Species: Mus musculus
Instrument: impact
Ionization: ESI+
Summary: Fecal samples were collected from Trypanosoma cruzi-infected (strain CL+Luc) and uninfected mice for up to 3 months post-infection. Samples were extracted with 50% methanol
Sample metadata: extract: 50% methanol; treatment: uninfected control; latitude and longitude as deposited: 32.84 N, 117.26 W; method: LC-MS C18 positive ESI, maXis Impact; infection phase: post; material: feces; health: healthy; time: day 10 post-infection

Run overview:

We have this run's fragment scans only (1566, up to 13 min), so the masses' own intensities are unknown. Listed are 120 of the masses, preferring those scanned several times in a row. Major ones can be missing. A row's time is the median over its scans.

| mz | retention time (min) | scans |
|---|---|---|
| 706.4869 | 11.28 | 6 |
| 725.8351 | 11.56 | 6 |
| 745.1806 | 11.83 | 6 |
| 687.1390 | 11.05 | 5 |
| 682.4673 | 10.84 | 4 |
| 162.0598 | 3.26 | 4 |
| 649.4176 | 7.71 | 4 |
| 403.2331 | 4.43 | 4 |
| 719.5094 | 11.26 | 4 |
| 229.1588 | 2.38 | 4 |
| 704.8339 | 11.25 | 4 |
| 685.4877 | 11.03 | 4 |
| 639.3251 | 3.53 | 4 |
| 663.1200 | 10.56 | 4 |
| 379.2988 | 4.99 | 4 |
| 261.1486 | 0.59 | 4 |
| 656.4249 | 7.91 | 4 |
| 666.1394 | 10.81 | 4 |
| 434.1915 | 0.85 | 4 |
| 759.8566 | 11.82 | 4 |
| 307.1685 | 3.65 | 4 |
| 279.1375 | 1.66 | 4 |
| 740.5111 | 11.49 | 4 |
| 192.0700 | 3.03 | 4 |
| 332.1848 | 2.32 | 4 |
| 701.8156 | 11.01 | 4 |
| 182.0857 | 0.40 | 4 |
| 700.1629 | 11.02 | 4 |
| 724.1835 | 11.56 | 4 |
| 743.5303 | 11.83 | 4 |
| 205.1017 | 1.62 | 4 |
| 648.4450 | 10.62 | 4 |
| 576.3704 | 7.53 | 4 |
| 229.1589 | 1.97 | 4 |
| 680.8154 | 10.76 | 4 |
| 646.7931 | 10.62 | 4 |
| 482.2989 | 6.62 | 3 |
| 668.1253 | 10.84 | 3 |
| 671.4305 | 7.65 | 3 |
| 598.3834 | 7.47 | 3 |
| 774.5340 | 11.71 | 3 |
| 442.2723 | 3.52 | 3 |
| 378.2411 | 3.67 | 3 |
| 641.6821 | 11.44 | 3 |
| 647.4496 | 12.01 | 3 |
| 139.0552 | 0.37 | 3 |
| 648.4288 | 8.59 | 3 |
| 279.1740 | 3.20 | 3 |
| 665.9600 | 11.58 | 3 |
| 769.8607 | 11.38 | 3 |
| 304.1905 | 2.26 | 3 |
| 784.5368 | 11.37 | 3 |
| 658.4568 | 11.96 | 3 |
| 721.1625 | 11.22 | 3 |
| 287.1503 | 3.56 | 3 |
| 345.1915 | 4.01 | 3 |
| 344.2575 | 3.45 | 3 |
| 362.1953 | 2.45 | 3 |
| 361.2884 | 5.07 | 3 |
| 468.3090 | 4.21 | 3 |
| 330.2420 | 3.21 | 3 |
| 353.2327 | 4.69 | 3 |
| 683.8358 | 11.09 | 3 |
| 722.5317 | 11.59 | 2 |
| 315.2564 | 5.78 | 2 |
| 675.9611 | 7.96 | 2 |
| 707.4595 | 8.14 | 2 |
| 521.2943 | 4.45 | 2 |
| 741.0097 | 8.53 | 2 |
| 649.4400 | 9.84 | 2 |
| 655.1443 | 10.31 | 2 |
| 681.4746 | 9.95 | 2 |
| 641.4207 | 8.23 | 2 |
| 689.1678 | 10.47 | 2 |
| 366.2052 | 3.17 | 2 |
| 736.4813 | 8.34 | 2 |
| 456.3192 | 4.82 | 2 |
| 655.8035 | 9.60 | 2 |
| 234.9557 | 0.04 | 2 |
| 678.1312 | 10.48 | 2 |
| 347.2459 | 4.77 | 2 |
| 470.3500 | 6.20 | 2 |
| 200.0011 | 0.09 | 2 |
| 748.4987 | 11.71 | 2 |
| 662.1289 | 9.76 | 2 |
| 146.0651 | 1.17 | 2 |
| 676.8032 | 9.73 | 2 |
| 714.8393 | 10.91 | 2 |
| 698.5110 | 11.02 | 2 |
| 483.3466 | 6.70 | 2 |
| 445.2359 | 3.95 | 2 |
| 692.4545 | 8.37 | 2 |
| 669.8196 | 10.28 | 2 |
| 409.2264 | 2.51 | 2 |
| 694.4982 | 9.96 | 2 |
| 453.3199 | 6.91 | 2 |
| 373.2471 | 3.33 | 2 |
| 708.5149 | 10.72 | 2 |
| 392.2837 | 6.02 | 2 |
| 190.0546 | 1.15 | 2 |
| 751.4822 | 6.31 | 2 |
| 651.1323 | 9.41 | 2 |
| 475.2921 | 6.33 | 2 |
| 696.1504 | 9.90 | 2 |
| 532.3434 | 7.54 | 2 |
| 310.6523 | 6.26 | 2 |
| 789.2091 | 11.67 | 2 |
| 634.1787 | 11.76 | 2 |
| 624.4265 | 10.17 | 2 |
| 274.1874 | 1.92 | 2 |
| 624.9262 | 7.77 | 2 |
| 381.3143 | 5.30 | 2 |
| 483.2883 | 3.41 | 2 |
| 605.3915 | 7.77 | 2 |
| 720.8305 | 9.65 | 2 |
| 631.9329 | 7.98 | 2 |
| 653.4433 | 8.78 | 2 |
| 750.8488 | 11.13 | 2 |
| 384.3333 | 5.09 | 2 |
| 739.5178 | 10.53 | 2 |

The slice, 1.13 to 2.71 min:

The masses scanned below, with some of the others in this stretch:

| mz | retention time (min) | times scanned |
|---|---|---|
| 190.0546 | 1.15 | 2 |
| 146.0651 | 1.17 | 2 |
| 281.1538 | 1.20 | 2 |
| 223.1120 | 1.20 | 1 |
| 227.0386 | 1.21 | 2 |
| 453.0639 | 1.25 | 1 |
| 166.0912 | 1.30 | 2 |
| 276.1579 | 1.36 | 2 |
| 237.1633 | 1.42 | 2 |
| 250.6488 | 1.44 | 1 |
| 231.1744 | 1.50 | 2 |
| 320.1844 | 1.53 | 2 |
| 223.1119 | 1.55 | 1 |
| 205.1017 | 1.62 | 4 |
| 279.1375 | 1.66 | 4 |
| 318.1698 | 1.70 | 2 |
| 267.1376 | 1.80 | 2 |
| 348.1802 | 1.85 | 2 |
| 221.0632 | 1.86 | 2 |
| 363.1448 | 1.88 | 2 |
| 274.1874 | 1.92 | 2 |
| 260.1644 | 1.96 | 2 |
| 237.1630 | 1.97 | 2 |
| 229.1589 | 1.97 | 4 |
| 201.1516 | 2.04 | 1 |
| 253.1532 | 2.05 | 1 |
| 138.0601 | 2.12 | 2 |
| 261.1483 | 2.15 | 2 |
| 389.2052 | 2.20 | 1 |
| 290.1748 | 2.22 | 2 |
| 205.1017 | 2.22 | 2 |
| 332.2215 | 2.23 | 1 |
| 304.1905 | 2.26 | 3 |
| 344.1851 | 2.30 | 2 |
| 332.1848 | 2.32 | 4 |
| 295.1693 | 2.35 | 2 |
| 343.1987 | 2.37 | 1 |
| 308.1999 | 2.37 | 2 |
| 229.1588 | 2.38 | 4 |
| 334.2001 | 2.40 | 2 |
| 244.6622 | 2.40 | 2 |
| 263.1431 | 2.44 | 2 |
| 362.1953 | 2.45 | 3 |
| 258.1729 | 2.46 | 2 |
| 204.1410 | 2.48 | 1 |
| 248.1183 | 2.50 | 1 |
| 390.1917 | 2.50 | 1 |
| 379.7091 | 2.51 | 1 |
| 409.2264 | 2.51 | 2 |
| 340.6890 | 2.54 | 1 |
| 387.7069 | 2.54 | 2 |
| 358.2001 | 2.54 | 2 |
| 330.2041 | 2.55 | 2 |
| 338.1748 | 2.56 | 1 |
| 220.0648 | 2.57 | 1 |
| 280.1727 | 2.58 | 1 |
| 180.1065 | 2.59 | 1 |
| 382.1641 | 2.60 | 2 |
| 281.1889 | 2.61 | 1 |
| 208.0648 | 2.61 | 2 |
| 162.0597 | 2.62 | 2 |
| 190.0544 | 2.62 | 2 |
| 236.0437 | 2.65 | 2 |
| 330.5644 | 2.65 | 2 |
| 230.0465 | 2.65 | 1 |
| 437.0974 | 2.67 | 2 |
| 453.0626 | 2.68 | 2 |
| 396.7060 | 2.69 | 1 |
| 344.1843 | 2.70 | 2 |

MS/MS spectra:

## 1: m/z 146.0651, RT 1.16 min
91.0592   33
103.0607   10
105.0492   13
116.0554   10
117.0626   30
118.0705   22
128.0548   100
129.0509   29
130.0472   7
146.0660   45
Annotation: Likely formula C6H11NOS ([M+H]+, ion C6H12NOS+). This scan alone may not settle the call.
Peaks: 146.0660: precursor | 128.0548: C6H10NS+ (loss of H2O) | 118.0705: C5H12NS+ (loss of CO) | 91.0592: C4H11S+ (loss of C2HNO)

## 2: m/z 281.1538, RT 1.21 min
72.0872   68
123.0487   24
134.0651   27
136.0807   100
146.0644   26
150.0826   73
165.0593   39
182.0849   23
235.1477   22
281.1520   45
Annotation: Tentative composition C14H21N2O4+. Much of the strong signal is not assigned to this ion.

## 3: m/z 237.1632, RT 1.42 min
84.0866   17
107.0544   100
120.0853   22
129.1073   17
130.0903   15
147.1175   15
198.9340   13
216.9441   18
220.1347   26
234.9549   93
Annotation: Tentative composition C13H21N2O2+. The call may need more than this one scan. Much of the strong signal is not assigned to this ion.

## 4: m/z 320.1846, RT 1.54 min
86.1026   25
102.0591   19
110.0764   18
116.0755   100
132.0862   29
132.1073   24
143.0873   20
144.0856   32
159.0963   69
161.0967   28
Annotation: Tentative composition C13H26N3O6+. This scan alone may not settle the call. Much of the strong signal is not assigned to this ion.

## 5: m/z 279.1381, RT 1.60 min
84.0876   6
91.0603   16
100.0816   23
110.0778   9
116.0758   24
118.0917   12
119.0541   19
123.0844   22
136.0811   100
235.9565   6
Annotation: Tentative composition C14H19N2O4+. This scan alone may not settle the call. Much of the strong signal is not assigned to this ion.

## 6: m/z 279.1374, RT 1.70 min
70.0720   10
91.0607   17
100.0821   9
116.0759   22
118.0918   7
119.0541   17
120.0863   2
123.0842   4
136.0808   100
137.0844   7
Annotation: Tentative composition C14H19N2O4+. This scan alone may not settle the call. Much of the strong signal is not assigned to this ion.

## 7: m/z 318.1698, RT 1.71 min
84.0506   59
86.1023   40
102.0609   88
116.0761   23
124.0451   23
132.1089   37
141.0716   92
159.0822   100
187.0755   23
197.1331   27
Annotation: Tentative composition C13H24N3O6+. This scan alone may not settle the call. Much of the strong signal is not assigned to this ion.

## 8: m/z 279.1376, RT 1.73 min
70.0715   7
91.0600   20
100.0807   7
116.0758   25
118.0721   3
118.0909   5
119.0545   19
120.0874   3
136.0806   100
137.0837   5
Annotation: Tentative composition C14H19N2O4+. This scan alone may not settle the call. Much of the strong signal is not assigned to this ion.

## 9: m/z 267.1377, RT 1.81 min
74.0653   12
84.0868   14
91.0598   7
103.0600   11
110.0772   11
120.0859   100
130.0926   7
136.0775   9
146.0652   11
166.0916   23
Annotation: Tentative composition C13H19N2O4+. This scan alone may not settle the call. Much of the strong signal is not assigned to this ion.

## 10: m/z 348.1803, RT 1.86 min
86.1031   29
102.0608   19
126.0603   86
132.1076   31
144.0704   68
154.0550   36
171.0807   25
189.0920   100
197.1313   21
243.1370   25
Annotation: Likely formula C14H25N3O7 ([M+H]+, ion C14H26N3O7+). This scan alone may not settle the call.
Possible structures for C14H25N3O7 [M+H]+ (probability): Ser-Glu-Leu, CC(C)CC(NC(=O)C(CCC(=O)O)NC(=O)C(N)CO)C(=O)O 10% | Ser-Glu-Ile, CCC(C)C(NC(=O)C(CCC(=O)O)NC(=O)C(N)CO)C(=O)O 8% | not listed 82%
Peaks: 243.1370: C11H19N2O4+ | 197.1313: C10H17N2O2+ | 189.0920: C12H13O2+ | 171.0807: C12H11O+

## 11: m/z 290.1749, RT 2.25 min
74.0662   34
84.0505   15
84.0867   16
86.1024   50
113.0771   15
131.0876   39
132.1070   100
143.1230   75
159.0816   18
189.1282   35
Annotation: Not annotated.

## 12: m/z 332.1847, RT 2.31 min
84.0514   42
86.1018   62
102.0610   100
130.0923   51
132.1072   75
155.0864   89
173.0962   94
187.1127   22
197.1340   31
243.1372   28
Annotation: Likely formula C14H25N3O6 ([M+H]+, ion C14H26N3O6+). Much of the strong signal is not assigned to this ion.

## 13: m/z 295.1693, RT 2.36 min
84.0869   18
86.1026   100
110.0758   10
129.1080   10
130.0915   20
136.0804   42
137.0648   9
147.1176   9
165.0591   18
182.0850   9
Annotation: Tentative composition C15H23N2O4+. This scan alone may not settle the call. Much of the strong signal is not assigned to this ion.

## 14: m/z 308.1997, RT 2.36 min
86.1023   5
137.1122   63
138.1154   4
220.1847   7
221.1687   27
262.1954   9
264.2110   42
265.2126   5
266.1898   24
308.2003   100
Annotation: Tentative composition C16H26N3O3+. This scan alone may not settle the call.

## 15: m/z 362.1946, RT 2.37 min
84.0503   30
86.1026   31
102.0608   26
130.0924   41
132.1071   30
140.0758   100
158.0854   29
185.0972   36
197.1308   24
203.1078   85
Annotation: Likely formula C15H27N3O7 ([M+H]+, ion C15H28N3O7+). Much of the strong signal is not assigned to this ion.

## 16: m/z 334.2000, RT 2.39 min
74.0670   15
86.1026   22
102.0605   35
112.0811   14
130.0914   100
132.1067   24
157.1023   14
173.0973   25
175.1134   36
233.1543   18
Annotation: Fragments with one fitting formula: 157.1023 C12H13+.

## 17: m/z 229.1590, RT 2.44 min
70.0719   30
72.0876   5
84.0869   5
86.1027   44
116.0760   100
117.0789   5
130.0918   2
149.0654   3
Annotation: Tentative composition C16H21O+. Possibly formed in the source. Much of the strong signal is not assigned to this ion.

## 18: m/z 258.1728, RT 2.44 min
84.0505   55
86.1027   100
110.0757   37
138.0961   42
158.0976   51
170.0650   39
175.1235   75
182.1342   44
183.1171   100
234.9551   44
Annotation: Not annotated.

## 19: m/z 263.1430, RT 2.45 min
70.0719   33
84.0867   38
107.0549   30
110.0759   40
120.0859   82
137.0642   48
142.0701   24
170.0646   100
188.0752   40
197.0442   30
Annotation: Ranked ion formulas (unconfirmed): C11H23N2O3S+ 0.70. If right, neutral C11H22N2O3S, [M+H]+. Under C11H23N2O3S+: assigned ions: 188.0752 C8H14NO2S+, 170.0646 C8H12NOS+, 142.0701 C7H12NS+, 137.0642 C5H13O2S+, 120.0859 C5H14NS+.

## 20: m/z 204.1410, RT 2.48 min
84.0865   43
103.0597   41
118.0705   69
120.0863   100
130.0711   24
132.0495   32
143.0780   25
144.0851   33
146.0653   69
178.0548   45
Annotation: Ranked ion formulas (unconfirmed): C10H22NOS+ 0.20.

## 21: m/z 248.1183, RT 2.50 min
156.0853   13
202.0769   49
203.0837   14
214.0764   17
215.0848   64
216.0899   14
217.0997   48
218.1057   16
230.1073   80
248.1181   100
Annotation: Losses from the precursor: H2O to 230.1073, C2H6O to 202.0769.

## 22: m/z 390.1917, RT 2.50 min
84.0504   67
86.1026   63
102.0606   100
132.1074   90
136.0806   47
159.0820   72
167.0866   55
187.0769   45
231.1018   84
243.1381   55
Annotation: Tentative composition C16H28N3O8+. This scan alone may not settle the call.
Possible structures for C16H27N3O8 [M+H]+ (probability): Glu-Glu-Leu, CC(C)CC(NC(=O)C(CCC(=O)O)NC(=O)C(N)CCC(=O)O)C(=O)O 25% | Glu-Glu-Ile, CCC(C)C(NC(=O)C(CCC(=O)O)NC(=O)C(N)CCC(=O)O)C(=O)O 5% | not listed 70%
Peaks: 231.1018: C14H15O3+ | 187.0769: C12H11O2+ | 167.0866: C13H11+ | 159.0820: C11H11O+

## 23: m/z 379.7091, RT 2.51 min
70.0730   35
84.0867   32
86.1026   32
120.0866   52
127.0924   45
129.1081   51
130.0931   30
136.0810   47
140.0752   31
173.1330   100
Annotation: Not annotated.

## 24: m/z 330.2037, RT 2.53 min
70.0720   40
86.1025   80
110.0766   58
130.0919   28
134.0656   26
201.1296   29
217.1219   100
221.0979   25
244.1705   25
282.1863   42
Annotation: Likely formula C15H27N3O5 ([M+H]+, ion C15H28N3O5+). Much of the strong signal is not assigned to this ion.

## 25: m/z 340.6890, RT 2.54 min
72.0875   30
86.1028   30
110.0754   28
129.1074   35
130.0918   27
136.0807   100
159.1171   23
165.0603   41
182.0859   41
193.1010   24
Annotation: Not annotated.

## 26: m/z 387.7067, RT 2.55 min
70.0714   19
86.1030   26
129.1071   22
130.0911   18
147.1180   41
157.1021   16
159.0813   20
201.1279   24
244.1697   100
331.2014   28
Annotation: Fragments with one fitting formula: 157.1021 C12H13+, 147.1180 C11H15+.

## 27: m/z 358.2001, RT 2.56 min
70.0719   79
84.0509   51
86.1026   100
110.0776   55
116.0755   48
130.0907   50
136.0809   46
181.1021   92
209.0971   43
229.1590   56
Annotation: Likely formula C16H27N3O6 ([M+H]+, ion C16H28N3O6+).

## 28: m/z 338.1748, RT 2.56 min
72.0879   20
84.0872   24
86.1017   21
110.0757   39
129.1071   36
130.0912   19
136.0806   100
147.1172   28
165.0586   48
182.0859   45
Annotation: Tentative composition C16H24N3O5+. Much of the strong signal is not assigned to this ion.

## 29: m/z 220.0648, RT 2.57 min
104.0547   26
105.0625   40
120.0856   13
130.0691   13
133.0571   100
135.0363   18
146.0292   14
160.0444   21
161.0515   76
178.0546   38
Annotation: Ranked ion formulas (unconfirmed): C8H14NO4S+ 0.82. If right, neutral C8H13NO4S, [M+H]+. Under C8H14NO4S+: assigned ions: 178.0546 C6H12NO3S+, 160.0444 C6H10NO2S+, 146.0292 C5H8NO2S+, 130.0691 C6H12NS+, 120.0856 C5H14NS+, 104.0547 C4H10NS+. Losses from the precursor: C2H2O to 178.0546, C2H4O2 to 160.0444.

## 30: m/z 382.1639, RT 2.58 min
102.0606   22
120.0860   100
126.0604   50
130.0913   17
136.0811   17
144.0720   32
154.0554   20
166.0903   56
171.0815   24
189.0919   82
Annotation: Tentative composition C17H24N3O7+. This scan alone may not settle the call.

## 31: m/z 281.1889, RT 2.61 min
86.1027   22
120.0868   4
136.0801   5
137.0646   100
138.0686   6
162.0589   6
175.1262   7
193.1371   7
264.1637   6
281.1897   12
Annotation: Ranked ion formulas (unconfirmed): C12H29N2O3S+ 0.35.

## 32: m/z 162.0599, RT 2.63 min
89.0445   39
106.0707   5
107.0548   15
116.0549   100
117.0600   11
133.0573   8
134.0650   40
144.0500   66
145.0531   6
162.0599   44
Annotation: Likely formula C6H11NO2S ([M+H]+, ion C6H12NO2S+). This scan alone may not settle the call.
Peaks: 162.0599: precursor | 144.0500: C6H10NOS+ (loss of H2O) | 134.0650: C5H12NOS+ (loss of CO) | 116.0549: C5H10NS+ (loss of CH2O2)

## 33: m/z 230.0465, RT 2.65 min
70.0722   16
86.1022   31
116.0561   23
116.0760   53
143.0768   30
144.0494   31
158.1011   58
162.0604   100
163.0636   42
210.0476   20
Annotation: Tentative composition C7H13NNaO4S+. This ion alone may not settle the call. Much of the strong signal is not assigned to this ion.

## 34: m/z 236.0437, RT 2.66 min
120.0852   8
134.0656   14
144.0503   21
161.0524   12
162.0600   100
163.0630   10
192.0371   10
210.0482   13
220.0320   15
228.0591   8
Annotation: Ranked ion formulas (unconfirmed): C8H14NO3S2+ 0.10.

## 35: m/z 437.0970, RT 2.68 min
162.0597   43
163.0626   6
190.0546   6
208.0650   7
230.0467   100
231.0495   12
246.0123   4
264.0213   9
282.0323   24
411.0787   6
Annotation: Tentative composition C20H18N2NaO8+.
Peaks: 411.0787: C18H16N2NaO8+ (loss of C2H2) | 230.0467: C12H8NO4+

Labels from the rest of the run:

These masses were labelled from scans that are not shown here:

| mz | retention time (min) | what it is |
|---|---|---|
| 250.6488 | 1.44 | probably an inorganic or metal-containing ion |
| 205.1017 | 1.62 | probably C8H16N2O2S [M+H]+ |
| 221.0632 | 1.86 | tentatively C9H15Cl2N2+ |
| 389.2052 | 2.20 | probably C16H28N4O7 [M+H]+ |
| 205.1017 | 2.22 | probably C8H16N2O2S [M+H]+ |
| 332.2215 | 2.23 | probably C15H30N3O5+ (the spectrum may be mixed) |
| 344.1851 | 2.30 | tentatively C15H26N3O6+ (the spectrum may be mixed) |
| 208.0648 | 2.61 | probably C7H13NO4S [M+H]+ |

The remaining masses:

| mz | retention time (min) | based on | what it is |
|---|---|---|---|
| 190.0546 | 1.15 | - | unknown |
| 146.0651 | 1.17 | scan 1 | probably C6H11NOS [M+H]+ |
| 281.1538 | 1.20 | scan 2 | tentatively C14H21N2O4+ (the spectrum may be mixed) |
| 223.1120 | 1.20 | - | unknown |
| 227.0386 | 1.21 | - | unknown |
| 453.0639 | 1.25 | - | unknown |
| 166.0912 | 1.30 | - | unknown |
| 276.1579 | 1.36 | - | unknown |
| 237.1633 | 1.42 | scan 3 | tentatively C13H21N2O2+ (the spectrum may be mixed) |
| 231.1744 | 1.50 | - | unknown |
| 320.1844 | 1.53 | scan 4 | tentatively C13H26N3O6+ (the spectrum may be mixed) |
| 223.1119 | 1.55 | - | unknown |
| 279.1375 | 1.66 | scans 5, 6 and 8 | tentatively C14H19N2O4+ (the spectrum may be mixed) |
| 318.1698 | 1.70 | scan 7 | tentatively C13H24N3O6+ (the spectrum may be mixed) |
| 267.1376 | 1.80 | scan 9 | tentatively C13H19N2O4+ (the spectrum may be mixed) |
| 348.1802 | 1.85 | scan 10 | probably C14H25N3O7 [M+H]+ |
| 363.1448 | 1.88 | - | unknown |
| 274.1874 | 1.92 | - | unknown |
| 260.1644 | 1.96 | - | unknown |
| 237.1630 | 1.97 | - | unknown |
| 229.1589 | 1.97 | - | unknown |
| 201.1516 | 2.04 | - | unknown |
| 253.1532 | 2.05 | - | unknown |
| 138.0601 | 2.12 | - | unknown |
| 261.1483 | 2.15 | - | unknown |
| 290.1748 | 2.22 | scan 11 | unknown |
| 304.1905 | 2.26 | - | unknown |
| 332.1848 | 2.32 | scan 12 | probably C14H25N3O6 [M+H]+ (the spectrum may be mixed) |
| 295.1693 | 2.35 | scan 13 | tentatively C15H23N2O4+ (the spectrum may be mixed) |
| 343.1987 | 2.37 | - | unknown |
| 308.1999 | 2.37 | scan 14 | tentatively C16H26N3O3+ |
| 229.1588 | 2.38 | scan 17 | tentatively C16H21O+ (the spectrum may be mixed) |
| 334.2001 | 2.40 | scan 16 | unknown |
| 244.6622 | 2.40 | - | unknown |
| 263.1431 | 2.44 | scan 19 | unknown |
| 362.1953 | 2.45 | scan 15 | probably C15H27N3O7 [M+H]+ (the spectrum may be mixed) |
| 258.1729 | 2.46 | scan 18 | unknown |
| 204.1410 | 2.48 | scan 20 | unknown |
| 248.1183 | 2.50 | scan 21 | unknown |
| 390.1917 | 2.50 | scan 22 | tentatively C16H28N3O8+ |
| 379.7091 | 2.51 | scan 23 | unknown |
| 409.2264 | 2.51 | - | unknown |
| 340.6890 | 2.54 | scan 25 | unknown |
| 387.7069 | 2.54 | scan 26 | unknown |
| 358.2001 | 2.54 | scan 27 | probably C16H27N3O6 [M+H]+ |
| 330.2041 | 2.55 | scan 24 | probably C15H27N3O5 [M+H]+ (the spectrum may be mixed) |
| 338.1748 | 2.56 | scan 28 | tentatively C16H24N3O5+ (the spectrum may be mixed) |
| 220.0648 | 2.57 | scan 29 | unknown |
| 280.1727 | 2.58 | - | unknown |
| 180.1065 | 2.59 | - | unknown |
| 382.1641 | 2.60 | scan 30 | tentatively C17H24N3O7+ |
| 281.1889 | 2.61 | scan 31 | unknown |
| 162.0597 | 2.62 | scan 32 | probably C6H11NO2S [M+H]+ |
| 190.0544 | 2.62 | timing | probably [M+H-H2O]+ of the molecule that gives 208.0648 (C7H13NO4S) |
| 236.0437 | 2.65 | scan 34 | unknown |
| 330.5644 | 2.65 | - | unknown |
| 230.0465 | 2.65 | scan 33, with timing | probably [M+Na]+ of the molecule that gives 208.0648 (C7H13NO4S) |
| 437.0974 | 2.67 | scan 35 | tentatively C20H18N2NaO8+ |
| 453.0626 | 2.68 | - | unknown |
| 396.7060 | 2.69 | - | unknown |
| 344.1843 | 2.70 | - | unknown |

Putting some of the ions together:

- At 2.61 min, 3 masses probably come from one molecule, C7H13NO4S: 208.0648 [M+H]+, 230.0465 [M+Na]+ and 190.0544 [M+H-H2O]+.